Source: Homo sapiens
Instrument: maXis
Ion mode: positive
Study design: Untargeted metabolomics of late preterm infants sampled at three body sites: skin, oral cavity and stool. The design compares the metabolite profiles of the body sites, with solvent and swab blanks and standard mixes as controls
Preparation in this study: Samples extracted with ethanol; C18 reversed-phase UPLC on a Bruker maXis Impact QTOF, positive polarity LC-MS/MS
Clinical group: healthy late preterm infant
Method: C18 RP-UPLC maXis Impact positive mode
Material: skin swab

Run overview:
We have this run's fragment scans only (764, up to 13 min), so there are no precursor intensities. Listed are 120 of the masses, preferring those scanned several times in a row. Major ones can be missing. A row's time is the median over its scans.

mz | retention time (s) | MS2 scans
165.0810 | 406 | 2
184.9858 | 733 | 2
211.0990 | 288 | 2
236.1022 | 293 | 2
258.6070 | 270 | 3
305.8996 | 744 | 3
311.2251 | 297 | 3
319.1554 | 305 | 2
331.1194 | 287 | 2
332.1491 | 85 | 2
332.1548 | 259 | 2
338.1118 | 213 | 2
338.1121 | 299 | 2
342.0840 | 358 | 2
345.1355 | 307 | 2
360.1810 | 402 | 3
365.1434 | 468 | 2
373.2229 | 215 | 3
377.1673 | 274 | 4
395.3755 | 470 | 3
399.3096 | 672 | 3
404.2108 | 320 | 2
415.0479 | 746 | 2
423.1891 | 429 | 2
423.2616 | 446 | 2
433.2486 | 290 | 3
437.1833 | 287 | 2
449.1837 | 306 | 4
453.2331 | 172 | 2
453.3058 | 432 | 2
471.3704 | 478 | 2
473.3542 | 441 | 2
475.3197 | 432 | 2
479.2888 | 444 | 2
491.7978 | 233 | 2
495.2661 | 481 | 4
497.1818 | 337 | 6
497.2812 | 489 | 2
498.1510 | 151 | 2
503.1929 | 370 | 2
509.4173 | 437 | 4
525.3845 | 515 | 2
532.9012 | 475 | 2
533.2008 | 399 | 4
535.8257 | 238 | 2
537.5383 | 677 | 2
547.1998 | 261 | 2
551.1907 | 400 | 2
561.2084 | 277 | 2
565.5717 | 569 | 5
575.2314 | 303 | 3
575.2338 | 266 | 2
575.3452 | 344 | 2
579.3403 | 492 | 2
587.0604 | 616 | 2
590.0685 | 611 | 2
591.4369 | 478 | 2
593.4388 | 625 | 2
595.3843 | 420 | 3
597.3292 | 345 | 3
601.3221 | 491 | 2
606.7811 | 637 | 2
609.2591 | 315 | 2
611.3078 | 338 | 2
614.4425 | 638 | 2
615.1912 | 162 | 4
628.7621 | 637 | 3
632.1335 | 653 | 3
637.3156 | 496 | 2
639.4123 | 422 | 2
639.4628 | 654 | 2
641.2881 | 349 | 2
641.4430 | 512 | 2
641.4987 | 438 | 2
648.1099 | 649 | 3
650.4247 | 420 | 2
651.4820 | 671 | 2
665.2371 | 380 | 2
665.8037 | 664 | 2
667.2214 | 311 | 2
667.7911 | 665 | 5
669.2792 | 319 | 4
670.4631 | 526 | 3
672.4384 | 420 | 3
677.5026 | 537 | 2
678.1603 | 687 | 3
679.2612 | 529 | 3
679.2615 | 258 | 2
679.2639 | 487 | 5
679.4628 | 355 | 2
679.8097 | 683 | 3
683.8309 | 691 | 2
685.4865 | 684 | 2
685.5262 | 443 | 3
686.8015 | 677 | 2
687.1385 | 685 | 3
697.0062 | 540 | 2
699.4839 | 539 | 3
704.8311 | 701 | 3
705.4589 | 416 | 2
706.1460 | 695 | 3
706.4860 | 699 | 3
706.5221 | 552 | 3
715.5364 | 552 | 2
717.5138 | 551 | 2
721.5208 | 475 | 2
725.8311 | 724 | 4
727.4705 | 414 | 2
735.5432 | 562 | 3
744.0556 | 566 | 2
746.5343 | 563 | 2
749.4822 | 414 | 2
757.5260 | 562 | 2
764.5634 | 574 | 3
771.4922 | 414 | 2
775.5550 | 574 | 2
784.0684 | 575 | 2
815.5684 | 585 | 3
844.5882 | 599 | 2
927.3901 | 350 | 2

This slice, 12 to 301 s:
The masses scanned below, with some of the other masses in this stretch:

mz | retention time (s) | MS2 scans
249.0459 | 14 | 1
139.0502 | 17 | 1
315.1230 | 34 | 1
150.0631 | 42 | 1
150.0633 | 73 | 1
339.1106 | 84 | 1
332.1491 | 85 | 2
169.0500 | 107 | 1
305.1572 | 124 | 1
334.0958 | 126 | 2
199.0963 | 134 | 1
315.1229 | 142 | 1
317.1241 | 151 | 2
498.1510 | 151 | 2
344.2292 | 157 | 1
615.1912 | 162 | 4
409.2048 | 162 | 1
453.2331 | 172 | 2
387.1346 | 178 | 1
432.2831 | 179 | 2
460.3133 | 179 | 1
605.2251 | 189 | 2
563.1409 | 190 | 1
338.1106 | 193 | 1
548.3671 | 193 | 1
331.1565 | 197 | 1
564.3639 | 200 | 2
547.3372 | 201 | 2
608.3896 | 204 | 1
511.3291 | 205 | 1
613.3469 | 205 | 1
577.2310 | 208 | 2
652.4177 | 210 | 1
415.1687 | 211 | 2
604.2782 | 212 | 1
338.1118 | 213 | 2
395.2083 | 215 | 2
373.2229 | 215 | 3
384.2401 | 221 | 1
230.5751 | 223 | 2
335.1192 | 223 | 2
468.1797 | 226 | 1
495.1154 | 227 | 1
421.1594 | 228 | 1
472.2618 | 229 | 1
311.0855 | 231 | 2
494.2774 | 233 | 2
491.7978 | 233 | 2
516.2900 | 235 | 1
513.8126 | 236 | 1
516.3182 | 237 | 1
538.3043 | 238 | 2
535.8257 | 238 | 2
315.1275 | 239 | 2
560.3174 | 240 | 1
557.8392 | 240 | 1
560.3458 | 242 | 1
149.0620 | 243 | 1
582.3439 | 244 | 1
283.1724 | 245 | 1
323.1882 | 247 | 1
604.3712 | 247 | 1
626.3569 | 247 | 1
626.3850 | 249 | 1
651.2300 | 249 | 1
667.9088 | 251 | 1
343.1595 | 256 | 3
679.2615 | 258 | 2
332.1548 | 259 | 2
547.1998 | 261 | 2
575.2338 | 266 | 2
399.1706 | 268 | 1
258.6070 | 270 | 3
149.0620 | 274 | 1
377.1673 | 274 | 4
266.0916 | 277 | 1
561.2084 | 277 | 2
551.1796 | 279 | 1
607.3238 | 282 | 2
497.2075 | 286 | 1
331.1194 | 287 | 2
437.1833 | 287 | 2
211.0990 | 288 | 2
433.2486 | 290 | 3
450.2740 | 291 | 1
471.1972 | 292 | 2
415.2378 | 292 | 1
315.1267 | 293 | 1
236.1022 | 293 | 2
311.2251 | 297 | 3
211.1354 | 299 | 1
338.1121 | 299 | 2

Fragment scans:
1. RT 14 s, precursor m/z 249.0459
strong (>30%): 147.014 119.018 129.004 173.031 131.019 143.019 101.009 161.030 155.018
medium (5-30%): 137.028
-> No confident formula. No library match.

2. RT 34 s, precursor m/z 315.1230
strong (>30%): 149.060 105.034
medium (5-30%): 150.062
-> Tentatively Diethylene glycol dibenzoate, O=C(OCCOCCOC(=O)c1ccccc1)c1ccccc1 (C18H18O5, [M+H]+).
Annotated peaks: 105.034 C7H5O+; 149.060 C9H9O2+
Possible structures for C18H18O5 [M+H]+ (probability): Diethylene glycol dibenzoate, O=C(OCCOCCOC(=O)c1ccccc1)c1ccccc1, p=0.56; not listed, p=0.44

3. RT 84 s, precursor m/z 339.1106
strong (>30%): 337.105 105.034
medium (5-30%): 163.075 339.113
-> Tentatively Diethylene glycol dibenzoate, O=C(OCCOCCOC(=O)c1ccccc1)c1ccccc1 (C18H18O5, [M+Na]+). What was isolated is the M+2 isotope of that ion.

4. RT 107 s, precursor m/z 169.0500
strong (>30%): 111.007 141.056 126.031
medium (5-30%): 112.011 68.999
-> Tentatively 2,6-Dimethoxyquinone, COC1=CC(=O)C=C(OC)C1=O (C8H8O4, [M+H]+). Likely class: Organooxygen compounds.
Annotated peaks: 68.999 C3HO2+; 111.007 C5H3O3+ (loss of C3H6O); 141.056 C7H9O3+ (loss of CO)
Possible structures for C8H8O4 [M+H]+ (probability): 2,6-Dimethoxyquinone, COC1=CC(=O)C=C(OC)C1=O, p=0.60; 2,5-Dimethoxy-1,4-benzoquinone, COC1=CC(=O)C(OC)=CC1=O, p=0.14; 4,5-dimethoxycyclohexa-3,5-diene-1,2-dione, COC1=CC(=O)C(=O)C=C1OC, p=0.05; 3,5-dimethoxycyclohexa-3,5-diene-1,2-dione, COC1=CC(=O)C(=O)C(OC)=C1, p=0.04; not listed, p=0.17

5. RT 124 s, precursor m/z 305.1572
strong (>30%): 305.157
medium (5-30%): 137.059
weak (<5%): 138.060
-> Likely Hexaethylene glycol, OCCOCCOCCOCCOCCOCCO (C12H26O7, [M+Na]+). This ion alone may not settle the call.

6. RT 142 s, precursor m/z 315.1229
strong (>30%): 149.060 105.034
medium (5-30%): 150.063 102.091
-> Tentatively Diethylene glycol dibenzoate, O=C(OCCOCCOC(=O)c1ccccc1)c1ccccc1 (C18H18O5, [M+H]+).
Annotated peaks: 105.034 C7H5O+; 149.060 C9H9O2+
Possible structures for C18H18O5 [M+H]+ (probability): Diethylene glycol dibenzoate, O=C(OCCOCCOC(=O)c1ccccc1)c1ccccc1, p=0.56; not listed, p=0.44

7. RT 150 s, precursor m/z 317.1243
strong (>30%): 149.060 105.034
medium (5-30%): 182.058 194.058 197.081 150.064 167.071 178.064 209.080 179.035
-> Ion C14H21O8+, likely [M+H]+ of C14H20O8; structure open. A better scan would help confirm this.
Annotated peaks: 105.034 C7H5O+; 149.060 C9H9O2+; 167.071 C9H11O3+; 197.081 C10H13O4+; 209.080 C11H13O4+

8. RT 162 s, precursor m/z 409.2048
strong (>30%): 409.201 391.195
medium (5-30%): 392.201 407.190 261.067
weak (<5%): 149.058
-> Precursor loses H2O to 391.195. Candidate ion formulas, none certain: C23H26FN4O2+ 0.76; C26H25N4O+ 0.13. If right, neutral C23H25FN4O2, [M+H]+. Assuming C23H26FN4O2+: fragments: 391.195 C23H24FN4O+, 261.067 C16H9N2O2+. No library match.

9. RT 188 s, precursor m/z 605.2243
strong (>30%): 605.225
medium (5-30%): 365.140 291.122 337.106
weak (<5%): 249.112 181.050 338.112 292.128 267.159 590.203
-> Best ion formula, uncertain: C28H38NaO13+.
Annotated peaks: 181.050 C9H9O4+; 337.106 C18H18NaO5+; 605.225 C28H38NaO13+ precursor
Possible structures for C28H38O13 [M+Na]+ (probability): Lyoniresinol 9'-glucoside, COc1cc(C2c3c(cc(OC)c(O)c3OC)CC(CO)C2COC2OC(CO)C(O)C(O)C2O)cc(OC)c1O, p=0.21; not listed, p=0.79

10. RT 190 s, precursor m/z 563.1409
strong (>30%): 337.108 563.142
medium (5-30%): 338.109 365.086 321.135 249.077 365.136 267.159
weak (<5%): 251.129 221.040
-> [M+Na]+ of C24H28O14; a weak lead is COc1cc(C(=O)OCC2OC(OC(=O)c3cc(OC)c(O)c(OC)c3)C(O)C(O)C2O)cc(OC)c1O or something close to it. Likely class: Tannins.
Annotated peaks: 249.077 C13H13O5+; 251.129 C14H19O4+; 321.135 C17H21O6+; 563.142 C24H28NaO14+ precursor
Possible structures for C24H28O14 [M+Na]+ (probability): COc1cc(C(=O)OCC2OC(OC(=O)c3cc(OC)c(O)c(OC)c3)C(O)C(O)C2O)cc(OC)c1O, p=0.34; COc1cc(C(=O)OCC2OC(Oc3c(OC)cc(C(=O)O)cc3OC)C(O)C(O)C2O)cc(OC)c1O, p=0.31; not listed, p=0.35

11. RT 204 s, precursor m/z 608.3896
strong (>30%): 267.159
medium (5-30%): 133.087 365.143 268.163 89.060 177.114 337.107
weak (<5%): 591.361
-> Tentatively HO-PEG13-OH, OCCOCCOCCOCCOCCOCCOCCOCCOCCOCCOCCOCCOCCO (C26H54O14, [M+NH4]+). Likely class: Organooxygen compounds.
Annotated peaks: 89.060 C4H9O2+; 133.087 C6H13O3+; 177.114 C8H17O4+; 267.159 C15H23O4+; 591.361 C26H55O14+ (loss of NH3)
Possible structures for C26H54O14 [M+NH4]+ (probability): HO-PEG13-OH, OCCOCCOCCOCCOCCOCCOCCOCCOCCOCCOCCOCCOCCO, p=0.69; not listed, p=0.31

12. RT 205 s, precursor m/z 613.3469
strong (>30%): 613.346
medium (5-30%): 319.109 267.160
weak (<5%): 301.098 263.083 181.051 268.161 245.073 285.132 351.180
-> Comes out with scan 11, and the two masses fit one molecule, C26H54O14, as [M+NH4]+ there and [M+Na]+ here. That would make the ion C26H54NaO14+.

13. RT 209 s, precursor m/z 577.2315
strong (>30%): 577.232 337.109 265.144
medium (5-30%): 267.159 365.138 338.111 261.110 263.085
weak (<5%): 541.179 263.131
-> [M+Na]+ of C27H38O12; a weak lead is Ssioriside, COc1cc(CC(CO)C(COC2OCC(O)C(O)C2O)Cc2cc(OC)c(O)c(OC)c2)cc(OC)c1O or something close to it. This ion alone may not settle the call.
Annotated peaks: 263.131 C15H19O4+; 577.232 C27H38NaO12+ precursor

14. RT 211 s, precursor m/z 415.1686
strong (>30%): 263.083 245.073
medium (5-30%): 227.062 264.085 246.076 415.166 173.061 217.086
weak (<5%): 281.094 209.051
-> Candidate ion formulas, none certain: C22H27N2O4S+ 0.42. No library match.

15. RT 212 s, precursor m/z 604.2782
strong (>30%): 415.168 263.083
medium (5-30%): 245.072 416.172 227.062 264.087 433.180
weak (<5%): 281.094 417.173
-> Ion C30H39N5NaO7+, likely [M+Na]+ of C30H39N5O7; structure open. This ion alone may not settle the call.

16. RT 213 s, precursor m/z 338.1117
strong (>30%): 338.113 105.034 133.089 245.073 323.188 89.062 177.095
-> Best ion formula, uncertain: C12H20NO10+. Possibly formed in the source.
Annotated peaks: 105.034 C7H5O+; 338.113 C12H20NO10+ precursor

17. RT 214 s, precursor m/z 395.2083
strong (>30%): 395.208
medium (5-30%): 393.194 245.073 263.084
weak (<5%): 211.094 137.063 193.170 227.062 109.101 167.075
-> Ion formula C19H32NaO7+; adduct and structure open. This ion alone may not settle the call.

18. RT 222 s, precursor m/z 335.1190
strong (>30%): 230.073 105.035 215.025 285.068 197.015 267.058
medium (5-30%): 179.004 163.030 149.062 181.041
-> Precursor loses C5H8 to 267.058. Candidate ion formulas, none certain: C15H19N4O3S+ 0.12. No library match.

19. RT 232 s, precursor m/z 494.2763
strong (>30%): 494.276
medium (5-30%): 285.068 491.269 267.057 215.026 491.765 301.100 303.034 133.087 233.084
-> Best ion formula, uncertain: C24H41NNaO8+. This ion alone may not settle the call.

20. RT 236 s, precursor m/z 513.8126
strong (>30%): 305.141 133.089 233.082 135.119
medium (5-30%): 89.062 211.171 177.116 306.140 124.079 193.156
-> Fragments with one fitting formula: 89.062 C4H9O2+. No confident formula. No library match.

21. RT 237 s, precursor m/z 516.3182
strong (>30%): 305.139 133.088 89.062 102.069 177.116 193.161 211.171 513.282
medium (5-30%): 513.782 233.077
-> Best ion formula, uncertain: C26H46NO9+. A better scan would help confirm this.
Annotated peaks: 89.062 C4H9O2+; 133.088 C6H13O3+; 193.161 C13H21O+; 211.171 C13H23O2+

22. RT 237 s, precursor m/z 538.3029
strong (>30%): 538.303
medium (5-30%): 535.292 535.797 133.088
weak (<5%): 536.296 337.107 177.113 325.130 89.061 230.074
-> Best ion formula, uncertain: C26H45NNaO9+. This ion alone may not settle the call.

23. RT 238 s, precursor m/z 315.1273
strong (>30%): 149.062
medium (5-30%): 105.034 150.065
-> [M+H]+ of C18H18O5; probably Diethylene glycol dibenzoate, O=C(OCCOCCOC(=O)c1ccccc1)c1ccccc1 or a near isomer.
Annotated peaks: 105.034 C7H5O+; 149.062 C9H9O2+
Possible structures for C18H18O5 [M+H]+ (probability): Diethylene glycol dibenzoate, O=C(OCCOCCOC(=O)c1ccccc1)c1ccccc1, p=0.48; not listed, p=0.52

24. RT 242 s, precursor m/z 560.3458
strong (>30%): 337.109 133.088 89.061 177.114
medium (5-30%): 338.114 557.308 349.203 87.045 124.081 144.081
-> Fragments with one fitting formula: 89.061 C4H9O2+, 87.045 C4H7O2+. No confident formula. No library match.

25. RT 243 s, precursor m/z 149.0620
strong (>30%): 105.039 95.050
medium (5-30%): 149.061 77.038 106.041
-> Candidate ion formulas, none certain: C6H13O2S+ 0.47. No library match.

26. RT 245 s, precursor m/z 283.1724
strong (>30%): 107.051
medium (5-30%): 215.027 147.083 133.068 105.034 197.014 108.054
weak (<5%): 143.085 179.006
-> Best ion formula, uncertain: C19H23O2+. A better scan would help confirm this.
Annotated peaks: 105.034 C7H5O+; 107.051 C7H7O+; 143.085 C11H11+

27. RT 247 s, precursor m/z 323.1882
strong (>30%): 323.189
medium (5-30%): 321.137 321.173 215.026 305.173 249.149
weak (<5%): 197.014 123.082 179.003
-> Best ion formula, uncertain: C18H27O5+. A better scan would help confirm this.

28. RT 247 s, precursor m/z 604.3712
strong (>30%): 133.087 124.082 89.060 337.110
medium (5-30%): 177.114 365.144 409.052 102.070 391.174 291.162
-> Fragments with one fitting formula: 89.060 C4H9O2+. No confident formula. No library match.

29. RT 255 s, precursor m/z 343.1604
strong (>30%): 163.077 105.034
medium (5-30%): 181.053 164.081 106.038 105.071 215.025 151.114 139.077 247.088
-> Best ion formula, uncertain: C18H20FN4O2+. A better scan would help confirm this.
Annotated peaks: 139.077 C8H11O2+; 163.077 C10H11O2+

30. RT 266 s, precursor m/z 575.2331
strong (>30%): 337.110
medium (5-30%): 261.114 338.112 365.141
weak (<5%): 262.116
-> Best ion formula, uncertain: C31H36NaO9+. A better scan would help confirm this.
Annotated peaks: 261.114 C15H17O4+; 337.110 C20H17O5+; 365.141 C22H21O5+

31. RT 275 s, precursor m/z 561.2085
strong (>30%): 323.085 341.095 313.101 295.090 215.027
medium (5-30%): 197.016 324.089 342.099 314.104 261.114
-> Candidate ion formulas, none certain: C27H33N2O11+ 0.34. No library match.

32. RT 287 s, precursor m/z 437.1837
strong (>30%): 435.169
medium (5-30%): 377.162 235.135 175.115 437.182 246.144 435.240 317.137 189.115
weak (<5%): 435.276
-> Best ion formula, uncertain: C20H30NaO9+. A better scan would help confirm this. Some main peaks are unassigned, so the spectrum may be mixed.

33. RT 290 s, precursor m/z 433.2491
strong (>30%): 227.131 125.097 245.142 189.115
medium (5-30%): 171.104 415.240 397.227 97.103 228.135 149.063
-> Best ion formula, uncertain: C21H37O9+. A better scan would help confirm this. Some main peaks are unassigned, so the spectrum may be mixed.

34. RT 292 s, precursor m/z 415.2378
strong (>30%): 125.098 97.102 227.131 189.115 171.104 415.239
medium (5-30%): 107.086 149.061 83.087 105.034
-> Best ion formula, uncertain: C21H35O8+.
Annotated peaks: 83.087 C6H11+; 97.102 C7H13+; 105.034 C7H5O+; 107.086 C8H11+; 125.098 C8H13O+; 149.061 C9H9O2+; 189.115 C9H17O4+; 227.131 C12H19O4+

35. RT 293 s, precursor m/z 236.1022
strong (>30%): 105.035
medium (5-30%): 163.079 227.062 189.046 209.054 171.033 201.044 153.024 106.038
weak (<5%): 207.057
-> Candidate ion formulas, none certain: C11H14N3O3+ 0.10. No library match.

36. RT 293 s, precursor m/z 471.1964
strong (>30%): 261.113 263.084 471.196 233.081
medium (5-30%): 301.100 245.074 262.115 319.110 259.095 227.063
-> Ion C24H32NaO8+, likely [M+Na]+ of C24H32O8; structure open. A better scan would help confirm this.

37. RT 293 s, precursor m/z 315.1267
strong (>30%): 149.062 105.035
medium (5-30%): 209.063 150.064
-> Ion C18H19O5+, likely [M+H]+ of C18H18O5; structure open. A better scan would help confirm this.
Annotated peaks: 105.035 C7H5O+; 149.062 C9H9O2+

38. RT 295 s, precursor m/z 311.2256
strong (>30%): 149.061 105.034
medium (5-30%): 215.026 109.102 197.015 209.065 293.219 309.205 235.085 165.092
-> Ion formula C18H31O4+; adduct and structure open. A better scan would help confirm this.
Annotated peaks: 105.034 C7H5O+; 109.102 C8H13+; 149.061 C9H9O2+; 165.092 C10H13O2+

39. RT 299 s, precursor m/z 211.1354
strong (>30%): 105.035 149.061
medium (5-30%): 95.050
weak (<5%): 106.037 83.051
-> Ion C12H19O3+, likely [M+H]+ of C12H18O3; structure open. A better scan would help confirm this.
Annotated peaks: 83.051 C5H7O+; 95.050 C6H7O+; 105.035 C7H5O+; 149.061 C9H9O2+

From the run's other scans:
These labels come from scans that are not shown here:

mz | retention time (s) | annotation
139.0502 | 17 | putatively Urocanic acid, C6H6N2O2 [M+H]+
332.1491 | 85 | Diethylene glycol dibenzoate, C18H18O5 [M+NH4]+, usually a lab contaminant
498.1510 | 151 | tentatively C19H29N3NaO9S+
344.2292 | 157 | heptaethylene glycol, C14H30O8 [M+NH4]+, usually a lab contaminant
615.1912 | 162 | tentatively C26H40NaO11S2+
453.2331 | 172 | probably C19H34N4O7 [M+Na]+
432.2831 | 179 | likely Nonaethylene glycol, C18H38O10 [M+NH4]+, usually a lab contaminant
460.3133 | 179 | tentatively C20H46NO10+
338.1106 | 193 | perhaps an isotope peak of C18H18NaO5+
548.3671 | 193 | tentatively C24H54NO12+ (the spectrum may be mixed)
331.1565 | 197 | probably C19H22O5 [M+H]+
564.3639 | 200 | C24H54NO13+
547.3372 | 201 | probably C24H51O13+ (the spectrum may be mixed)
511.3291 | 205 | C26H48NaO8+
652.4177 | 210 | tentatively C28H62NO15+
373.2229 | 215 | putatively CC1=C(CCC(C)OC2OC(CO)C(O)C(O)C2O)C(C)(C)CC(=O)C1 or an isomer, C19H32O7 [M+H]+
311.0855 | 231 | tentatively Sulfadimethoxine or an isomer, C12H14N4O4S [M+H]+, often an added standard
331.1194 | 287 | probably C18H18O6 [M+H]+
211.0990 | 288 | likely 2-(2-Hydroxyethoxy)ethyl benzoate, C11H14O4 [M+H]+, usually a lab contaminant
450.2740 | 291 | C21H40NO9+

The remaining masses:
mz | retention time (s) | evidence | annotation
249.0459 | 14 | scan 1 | no label
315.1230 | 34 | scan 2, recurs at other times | tentatively Diethylene glycol dibenzoate, C18H18O5 [M+H]+, usually a lab contaminant (perhaps background, or a peak's tail)
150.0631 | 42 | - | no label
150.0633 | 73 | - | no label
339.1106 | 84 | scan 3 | perhaps an isotope peak of C18H18NaO5+
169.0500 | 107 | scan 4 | tentatively 2,6-Dimethoxyquinone, C8H8O4 [M+H]+
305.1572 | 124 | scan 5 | likely Hexaethylene glycol, C12H26O7 [M+Na]+, usually a lab contaminant
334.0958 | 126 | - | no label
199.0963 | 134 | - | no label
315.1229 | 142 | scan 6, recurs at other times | tentatively Diethylene glycol dibenzoate, C18H18O5 [M+H]+, usually a lab contaminant (perhaps background, or a peak's tail)
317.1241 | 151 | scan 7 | probably C14H20O8 [M+H]+
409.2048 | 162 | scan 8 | no label
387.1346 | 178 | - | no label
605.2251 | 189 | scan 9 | tentatively C28H38NaO13+
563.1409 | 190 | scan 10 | tentatively COc1cc(C(=O)OCC2OC(OC(=O)c3cc(OC)c(O)c(OC)c3)C(O)C(O)C2O)cc(OC)c1O or an isomer, C24H28O14 [M+Na]+
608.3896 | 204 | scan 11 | tentatively HO-PEG13-OH, C26H54O14 [M+NH4]+, usually a lab contaminant
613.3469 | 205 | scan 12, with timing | probably [M+Na]+ of the molecule that gives 608.3896 (tentatively HO-PEG13-OH), usually a lab contaminant
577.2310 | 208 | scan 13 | tentatively Ssioriside or an isomer, C27H38O12 [M+Na]+
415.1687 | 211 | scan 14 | no label
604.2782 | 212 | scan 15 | probably C30H39N5O7 [M+Na]+
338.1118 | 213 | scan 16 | tentatively C12H20NO10+
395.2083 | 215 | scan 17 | probably C19H32NaO7+
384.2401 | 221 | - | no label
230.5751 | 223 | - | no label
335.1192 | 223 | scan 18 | no label
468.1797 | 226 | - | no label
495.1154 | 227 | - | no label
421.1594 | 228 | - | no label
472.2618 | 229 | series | likely a PEG-type polymer or detergent, one of a series 44.026 Da apart in neutral mass
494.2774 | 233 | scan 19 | tentatively C24H41NNaO8+, in a PEG-type series, so probably a contaminant
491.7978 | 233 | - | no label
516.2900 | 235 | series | likely a PEG-type polymer or detergent, one of a series 44.026 Da apart in neutral mass
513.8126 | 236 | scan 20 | no label
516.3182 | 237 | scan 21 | tentatively C26H46NO9+
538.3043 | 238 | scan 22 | tentatively C26H45NNaO9+, in a PEG-type series, so probably a contaminant
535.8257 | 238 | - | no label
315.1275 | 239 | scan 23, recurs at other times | likely Diethylene glycol dibenzoate or an isomer, C18H18O5 [M+H]+, usually a lab contaminant (perhaps background, or a peak's tail)
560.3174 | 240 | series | likely a PEG-type polymer or detergent, one of a series 44.026 Da apart in neutral mass
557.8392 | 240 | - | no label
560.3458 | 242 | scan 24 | no label
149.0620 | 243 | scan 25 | no label
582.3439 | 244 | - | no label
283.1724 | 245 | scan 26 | tentatively C19H23O2+
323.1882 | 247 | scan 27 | tentatively C18H27O5+
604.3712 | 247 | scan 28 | no label
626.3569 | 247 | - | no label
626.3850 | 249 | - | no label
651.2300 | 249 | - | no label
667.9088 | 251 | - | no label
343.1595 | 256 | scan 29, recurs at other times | tentatively C18H20FN4O2+ (perhaps background, or a peak's tail)
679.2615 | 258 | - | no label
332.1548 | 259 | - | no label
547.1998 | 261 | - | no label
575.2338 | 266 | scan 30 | tentatively C31H36NaO9+
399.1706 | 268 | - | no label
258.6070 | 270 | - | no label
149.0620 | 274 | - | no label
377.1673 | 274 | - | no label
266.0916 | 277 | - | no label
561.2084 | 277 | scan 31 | no label
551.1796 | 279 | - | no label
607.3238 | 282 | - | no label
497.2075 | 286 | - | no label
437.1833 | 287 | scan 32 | tentatively C20H30NaO9+ (the spectrum may be mixed)
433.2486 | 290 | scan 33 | tentatively C21H37O9+ (the spectrum may be mixed)
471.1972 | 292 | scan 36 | probably C24H32O8 [M+Na]+
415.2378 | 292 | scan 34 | tentatively C21H35O8+
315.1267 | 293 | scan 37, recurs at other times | probably C18H18O5 [M+H]+ (perhaps background, or a peak's tail)
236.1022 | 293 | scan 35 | no label
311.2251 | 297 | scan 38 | probably C18H31O4+
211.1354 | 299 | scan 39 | probably C12H18O3 [M+H]+
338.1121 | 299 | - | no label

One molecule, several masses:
- At 204 s, 2 masses probably come from one molecule, tentatively HO-PEG13-OH (C26H54O14), usually a lab contaminant: 608.3896 [M+NH4]+ and 613.3469 [M+Na]+.